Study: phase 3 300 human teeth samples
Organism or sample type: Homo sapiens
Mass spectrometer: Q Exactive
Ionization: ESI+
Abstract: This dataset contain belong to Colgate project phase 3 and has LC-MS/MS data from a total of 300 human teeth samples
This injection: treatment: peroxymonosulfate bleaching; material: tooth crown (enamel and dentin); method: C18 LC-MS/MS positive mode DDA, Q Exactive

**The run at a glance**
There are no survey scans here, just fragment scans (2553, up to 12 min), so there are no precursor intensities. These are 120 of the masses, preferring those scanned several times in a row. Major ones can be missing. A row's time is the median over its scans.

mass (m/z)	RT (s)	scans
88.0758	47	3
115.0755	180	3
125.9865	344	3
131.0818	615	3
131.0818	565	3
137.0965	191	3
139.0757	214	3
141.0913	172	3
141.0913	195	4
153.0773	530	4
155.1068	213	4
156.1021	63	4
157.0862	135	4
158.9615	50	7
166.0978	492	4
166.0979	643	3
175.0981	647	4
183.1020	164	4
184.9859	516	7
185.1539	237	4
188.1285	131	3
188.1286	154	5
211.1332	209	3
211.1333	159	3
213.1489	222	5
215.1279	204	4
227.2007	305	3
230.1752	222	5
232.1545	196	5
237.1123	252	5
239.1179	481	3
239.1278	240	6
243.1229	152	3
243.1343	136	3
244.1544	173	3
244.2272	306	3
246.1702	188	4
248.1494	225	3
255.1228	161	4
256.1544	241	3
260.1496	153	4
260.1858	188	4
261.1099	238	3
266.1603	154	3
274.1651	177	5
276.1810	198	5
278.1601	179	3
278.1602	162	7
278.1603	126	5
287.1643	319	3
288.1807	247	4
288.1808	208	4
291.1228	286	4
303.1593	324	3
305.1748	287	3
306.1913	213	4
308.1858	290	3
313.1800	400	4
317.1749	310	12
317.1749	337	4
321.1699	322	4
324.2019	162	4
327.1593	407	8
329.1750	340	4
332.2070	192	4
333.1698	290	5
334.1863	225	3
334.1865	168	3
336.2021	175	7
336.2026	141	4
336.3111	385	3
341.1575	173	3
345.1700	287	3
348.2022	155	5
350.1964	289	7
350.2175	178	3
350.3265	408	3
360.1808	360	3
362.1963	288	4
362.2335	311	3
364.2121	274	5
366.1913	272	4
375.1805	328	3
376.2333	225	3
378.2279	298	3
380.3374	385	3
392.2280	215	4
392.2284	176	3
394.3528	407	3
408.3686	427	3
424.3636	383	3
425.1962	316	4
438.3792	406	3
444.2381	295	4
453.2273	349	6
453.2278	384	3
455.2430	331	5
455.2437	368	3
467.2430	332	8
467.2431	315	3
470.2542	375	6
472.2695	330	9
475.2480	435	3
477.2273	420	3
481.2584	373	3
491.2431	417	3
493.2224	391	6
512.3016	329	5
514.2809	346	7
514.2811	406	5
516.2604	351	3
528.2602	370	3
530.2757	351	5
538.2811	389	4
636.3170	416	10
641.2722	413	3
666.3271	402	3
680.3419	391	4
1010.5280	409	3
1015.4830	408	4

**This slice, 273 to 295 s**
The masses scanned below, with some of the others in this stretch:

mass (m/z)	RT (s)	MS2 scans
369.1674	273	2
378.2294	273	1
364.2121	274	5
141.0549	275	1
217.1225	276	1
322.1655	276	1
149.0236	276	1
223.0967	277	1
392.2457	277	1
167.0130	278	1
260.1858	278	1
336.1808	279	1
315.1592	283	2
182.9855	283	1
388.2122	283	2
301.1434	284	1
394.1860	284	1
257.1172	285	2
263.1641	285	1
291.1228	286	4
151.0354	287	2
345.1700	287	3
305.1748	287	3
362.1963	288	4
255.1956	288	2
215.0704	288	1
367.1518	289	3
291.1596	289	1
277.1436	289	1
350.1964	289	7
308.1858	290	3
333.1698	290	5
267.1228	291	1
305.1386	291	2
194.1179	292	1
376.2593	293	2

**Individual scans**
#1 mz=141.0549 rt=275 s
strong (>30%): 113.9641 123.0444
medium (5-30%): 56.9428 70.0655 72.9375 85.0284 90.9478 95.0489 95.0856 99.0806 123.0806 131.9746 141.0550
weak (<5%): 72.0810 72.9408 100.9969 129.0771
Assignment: The ion is C7H9O3+. May be an in-source fragment. Much of the strong signal is not assigned to this ion.

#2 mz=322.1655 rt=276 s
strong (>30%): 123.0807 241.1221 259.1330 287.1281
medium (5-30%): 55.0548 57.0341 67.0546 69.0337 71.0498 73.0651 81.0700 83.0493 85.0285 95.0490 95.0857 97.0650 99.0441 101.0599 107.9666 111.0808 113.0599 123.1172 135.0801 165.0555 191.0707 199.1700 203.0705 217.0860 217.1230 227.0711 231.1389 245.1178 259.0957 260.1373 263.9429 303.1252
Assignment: C17H24NO5+; most likely C17H20O5 as [M+NH4]+. No structure assigned.
Fragment ions:
- m/z 55.0548 C4H7+
- m/z 57.0341 C3H5O+
- m/z 67.0546 C5H7+
- m/z 69.0337 C4H5O+
- m/z 71.0498 C4H7O+
- m/z 73.0651 C4H9O+
- m/z 81.0700 C6H9+
- m/z 83.0493 C5H7O+
- m/z 85.0285 C4H5O2+
- m/z 95.0490 C6H7O+
- m/z 95.0857 C7H11+
- m/z 97.0650 C6H9O+
- m/z 99.0441 C5H7O2+
- m/z 101.0599 C5H9O2+
- m/z 111.0808 C7H11O+
- m/z 113.0599 C6H9O2+
- m/z 123.1172 C9H15+ loss of C8H9NO5
- m/z 135.0801 C9H11O+ loss of C8H13NO4
- m/z 165.0555 C9H9O3+ loss of C8H15NO2
- m/z 191.0707 C11H11O3+ loss of C6H13NO2
- m/z 203.0705 C12H11O3+ loss of C5H13NO2
- m/z 217.0860 C13H13O3+ loss of C4H11NO2
- m/z 217.1230 C14H17O2+ loss of C3H7NO3
- m/z 227.0711 C14H11O3+
- m/z 231.1389 C15H19O2+ loss of C2H5NO3
- m/z 241.1221 C16H17O2+
- m/z 245.1178 C15H17O3+ loss of C2H7NO2
- m/z 259.0957 C15H15O4+
- m/z 259.1330 C16H19O3+ loss of CH5NO2
- m/z 287.1281 C17H19O4+ loss of H2O + NH3

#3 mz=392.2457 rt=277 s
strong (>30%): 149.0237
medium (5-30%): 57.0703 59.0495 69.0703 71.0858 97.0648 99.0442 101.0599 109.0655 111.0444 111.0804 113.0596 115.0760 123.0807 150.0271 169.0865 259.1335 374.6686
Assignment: Ion formula probably C22H34NO5+. This scan alone may not settle the call.
Fragment ions:
- m/z 57.0703 C4H9+
- m/z 59.0495 C3H7O+
- m/z 69.0703 C5H9+
- m/z 71.0858 C5H11+
- m/z 97.0648 C6H9O+
- m/z 99.0442 C5H7O2+
- m/z 101.0599 C5H9O2+
- m/z 109.0655 C7H9O+
- m/z 111.0444 C6H7O2+
- m/z 111.0804 C7H11O+
- m/z 113.0596 C6H9O2+
- m/z 115.0760 C6H11O2+
- m/z 149.0237 C8H5O3+
- m/z 169.0865 C9H13O3+
- m/z 259.1335 C16H19O3+ loss of C6H15NO2

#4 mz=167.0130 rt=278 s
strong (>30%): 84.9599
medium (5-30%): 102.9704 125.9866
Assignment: Probably not a sample metabolite as such: calcium adduct ion, CaC5H7N2O2+.

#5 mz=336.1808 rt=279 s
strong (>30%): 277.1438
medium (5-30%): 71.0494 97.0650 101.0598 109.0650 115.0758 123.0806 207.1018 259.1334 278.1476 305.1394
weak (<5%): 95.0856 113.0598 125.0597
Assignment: Ion formula probably C18H26NO5+.
Fragment ions:
- m/z 71.0494 C4H7O+
- m/z 95.0856 C7H11+
- m/z 97.0650 C6H9O+
- m/z 101.0598 C5H9O2+
- m/z 109.0650 C7H9O+
- m/z 113.0598 C6H9O2+
- m/z 115.0758 C6H11O2+
- m/z 125.0597 C7H9O2+
- m/z 207.1018 C12H15O3+ loss of C6H11NO2
- m/z 259.1334 C16H19O3+ loss of C2H7NO2
- m/z 277.1438 C16H21O4+ loss of C2H5NO
- m/z 305.1394 C17H21O5+ loss of CH5N

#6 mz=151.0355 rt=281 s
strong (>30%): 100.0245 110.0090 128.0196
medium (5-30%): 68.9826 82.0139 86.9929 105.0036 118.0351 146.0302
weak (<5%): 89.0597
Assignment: Probably not a sample metabolite as such: magnesium adduct ion, MgC5H7N2O2+.

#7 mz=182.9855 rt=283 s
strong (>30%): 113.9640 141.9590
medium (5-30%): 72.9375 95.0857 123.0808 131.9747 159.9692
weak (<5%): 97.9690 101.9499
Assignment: Reads as inorganic or metal-containing ion.

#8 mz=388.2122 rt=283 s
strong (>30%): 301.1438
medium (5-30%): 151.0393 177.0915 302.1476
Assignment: Ion formula probably C22H30NO5+.
Fragment ions:
- m/z 151.0393 C8H7O3+
- m/z 177.0915 C11H13O2+
- m/z 301.1438 C18H21O4+ loss of C4H9NO

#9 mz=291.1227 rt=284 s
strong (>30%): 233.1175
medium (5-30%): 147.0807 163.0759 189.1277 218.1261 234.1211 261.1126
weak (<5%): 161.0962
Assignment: C16H19O5+; most likely C16H18O5 as [M+H]+. No structure assigned. This scan alone may not settle the call.
Fragment ions:
- m/z 147.0807 C10H11O+ loss of C6H8O4
- m/z 161.0962 C11H13O+ loss of C5H6O4
- m/z 163.0759 C10H11O2+ loss of C6H8O3
- m/z 189.1277 C13H17O+ loss of C3H2O4
- m/z 233.1175 C14H17O3+ loss of C2H2O2
- m/z 261.1126 C15H17O4+ loss of CH2O

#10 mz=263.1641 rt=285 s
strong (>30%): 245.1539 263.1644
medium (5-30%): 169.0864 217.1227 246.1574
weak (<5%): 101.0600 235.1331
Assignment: The ion is C16H23O3+.
Fragment ions:
- m/z 101.0600 C5H9O2+ loss of C11H14O
- m/z 169.0864 C9H13O3+ loss of C7H10
- m/z 217.1227 C14H17O2+ loss of C2H6O
- m/z 235.1331 C14H19O3+ loss of C2H4
- m/z 245.1539 C16H21O2+ loss of H2O
- m/z 263.1644 precursor

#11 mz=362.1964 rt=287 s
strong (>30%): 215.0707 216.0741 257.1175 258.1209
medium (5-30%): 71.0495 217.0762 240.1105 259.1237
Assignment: The ion is C20H28NO5+. This scan alone may not settle the call. Much of the strong signal is not assigned to this ion.

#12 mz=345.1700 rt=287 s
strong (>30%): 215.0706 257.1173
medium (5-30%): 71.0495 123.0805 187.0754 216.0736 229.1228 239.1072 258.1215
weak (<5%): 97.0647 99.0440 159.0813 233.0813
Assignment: C20H25O5+; most likely C20H24O5 as [M+H]+. No structure assigned.
Fragment ions:
- m/z 71.0495 C4H7O+
- m/z 97.0647 C6H9O+
- m/z 99.0440 C5H7O2+
- m/z 159.0813 C11H11O+ loss of C9H14O4
- m/z 187.0754 C12H11O2+ loss of C8H14O3
- m/z 215.0706 C13H11O3+ loss of C7H14O2
- m/z 229.1228 C15H17O2+ loss of C5H8O3
- m/z 233.0813 C13H13O4+ loss of C7H12O
- m/z 239.1072 C16H15O2+ loss of C4H10O3
- m/z 257.1173 C16H17O3+ loss of C4H8O2
Ranked candidates for C20H24O5 [M+H]+:
- 20% CC(C)=CCC(OC(=O)C(C)C)c1coc(-c2cc(O)ccc2O)c1
- 80% other

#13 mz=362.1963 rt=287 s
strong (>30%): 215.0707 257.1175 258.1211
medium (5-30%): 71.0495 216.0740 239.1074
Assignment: C20H28NO5+; most likely C20H24O5 as [M+NH4]+. No structure assigned.
Fragment ions:
- m/z 71.0495 C4H7O+
- m/z 215.0707 C13H11O3+ loss of C7H17NO2
- m/z 257.1175 C16H17O3+ loss of C4H11NO2
Ranked candidates for C20H24O5 [M+NH4]+:
- 10% CC(C)=CCC(OC(=O)C(C)C)c1coc(-c2cc(O)ccc2O)c1
- 90% other

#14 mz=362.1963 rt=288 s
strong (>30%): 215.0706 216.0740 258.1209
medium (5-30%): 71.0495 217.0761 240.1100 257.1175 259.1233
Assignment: The ion is C20H28NO5+. This scan alone may not settle the call. Much of the strong signal is not assigned to this ion.

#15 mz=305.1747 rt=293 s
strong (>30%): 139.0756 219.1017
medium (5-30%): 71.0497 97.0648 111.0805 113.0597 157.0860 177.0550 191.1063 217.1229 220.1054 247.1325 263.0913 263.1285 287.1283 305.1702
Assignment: Ion formula probably C18H25O4+.
Fragment ions:
- m/z 71.0497 C4H7O+
- m/z 97.0648 C6H9O+
- m/z 111.0805 C7H11O+ loss of C11H14O3
- m/z 113.0597 C6H9O2+ loss of C12H16O2
- m/z 139.0756 C8H11O2+ loss of C10H14O2
- m/z 157.0860 C8H13O3+ loss of C10H12O
- m/z 177.0550 C10H9O3+ loss of C8H16O
- m/z 191.1063 C12H15O2+ loss of C6H10O2
- m/z 217.1229 C14H17O2+ loss of C4H8O2
- m/z 219.1017 C13H15O3+ loss of C5H10O
- m/z 247.1325 C15H19O3+ loss of C3H6O
- m/z 263.1285 C15H19O4+ loss of C3H6

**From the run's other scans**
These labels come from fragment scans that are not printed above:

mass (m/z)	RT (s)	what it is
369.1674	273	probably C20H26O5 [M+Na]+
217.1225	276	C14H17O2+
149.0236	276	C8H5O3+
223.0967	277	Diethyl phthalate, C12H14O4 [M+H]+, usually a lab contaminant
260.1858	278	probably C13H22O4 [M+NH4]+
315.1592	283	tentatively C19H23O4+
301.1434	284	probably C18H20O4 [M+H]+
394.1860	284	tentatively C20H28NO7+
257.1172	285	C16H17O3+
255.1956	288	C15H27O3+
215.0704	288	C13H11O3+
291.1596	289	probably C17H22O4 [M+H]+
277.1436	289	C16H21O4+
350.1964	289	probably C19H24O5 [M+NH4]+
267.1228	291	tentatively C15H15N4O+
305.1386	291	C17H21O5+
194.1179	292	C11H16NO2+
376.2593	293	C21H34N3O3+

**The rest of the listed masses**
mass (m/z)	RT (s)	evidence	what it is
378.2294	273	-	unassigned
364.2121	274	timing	probably [M+NH4]+ of the molecule that gives 369.1674 (C20H26O5)
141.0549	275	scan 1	probably C7H9O3+ (the spectrum may be mixed)
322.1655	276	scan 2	probably C17H20O5 [M+NH4]+
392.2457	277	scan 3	tentatively C22H34NO5+
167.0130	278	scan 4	probably a calcium adduct ion
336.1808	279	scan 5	tentatively C18H26NO5+
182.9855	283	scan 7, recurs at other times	probably an inorganic or metal-containing ion (perhaps background, or a peak's tail)
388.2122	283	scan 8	tentatively C22H30NO5+
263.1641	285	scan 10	C16H23O3+
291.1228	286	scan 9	probably C16H18O5 [M+H]+
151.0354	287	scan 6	probably a magnesium adduct ion
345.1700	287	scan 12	probably C20H24O5 [M+H]+
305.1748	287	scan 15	tentatively C18H25O4+
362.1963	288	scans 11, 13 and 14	probably C20H24O5 [M+NH4]+
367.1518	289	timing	probably [M+Na]+ of the molecule that gives 345.1700 (C20H24O5)
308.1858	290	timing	probably [M+NH4]+ of the molecule that gives 291.1596 (C17H22O4)
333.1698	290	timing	probably [M+H]+ of the molecule that gives 350.1964 (C19H24O5)

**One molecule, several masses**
- At 273 s, 2 masses probably come from one molecule, C20H26O5: 369.1674 [M+Na]+ and 364.2121 [M+NH4]+.
- At 287 s, 2 masses probably come from one molecule, C20H24O5: 345.1700 [M+H]+ and 367.1518 [M+Na]+.
- At 289 s, 2 masses probably come from one molecule, C17H22O4: 291.1596 [M+H]+ and 308.1858 [M+NH4]+.
- At 289 s, 2 masses probably come from one molecule, C19H24O5: 350.1964 [M+NH4]+ and 333.1698 [M+H]+.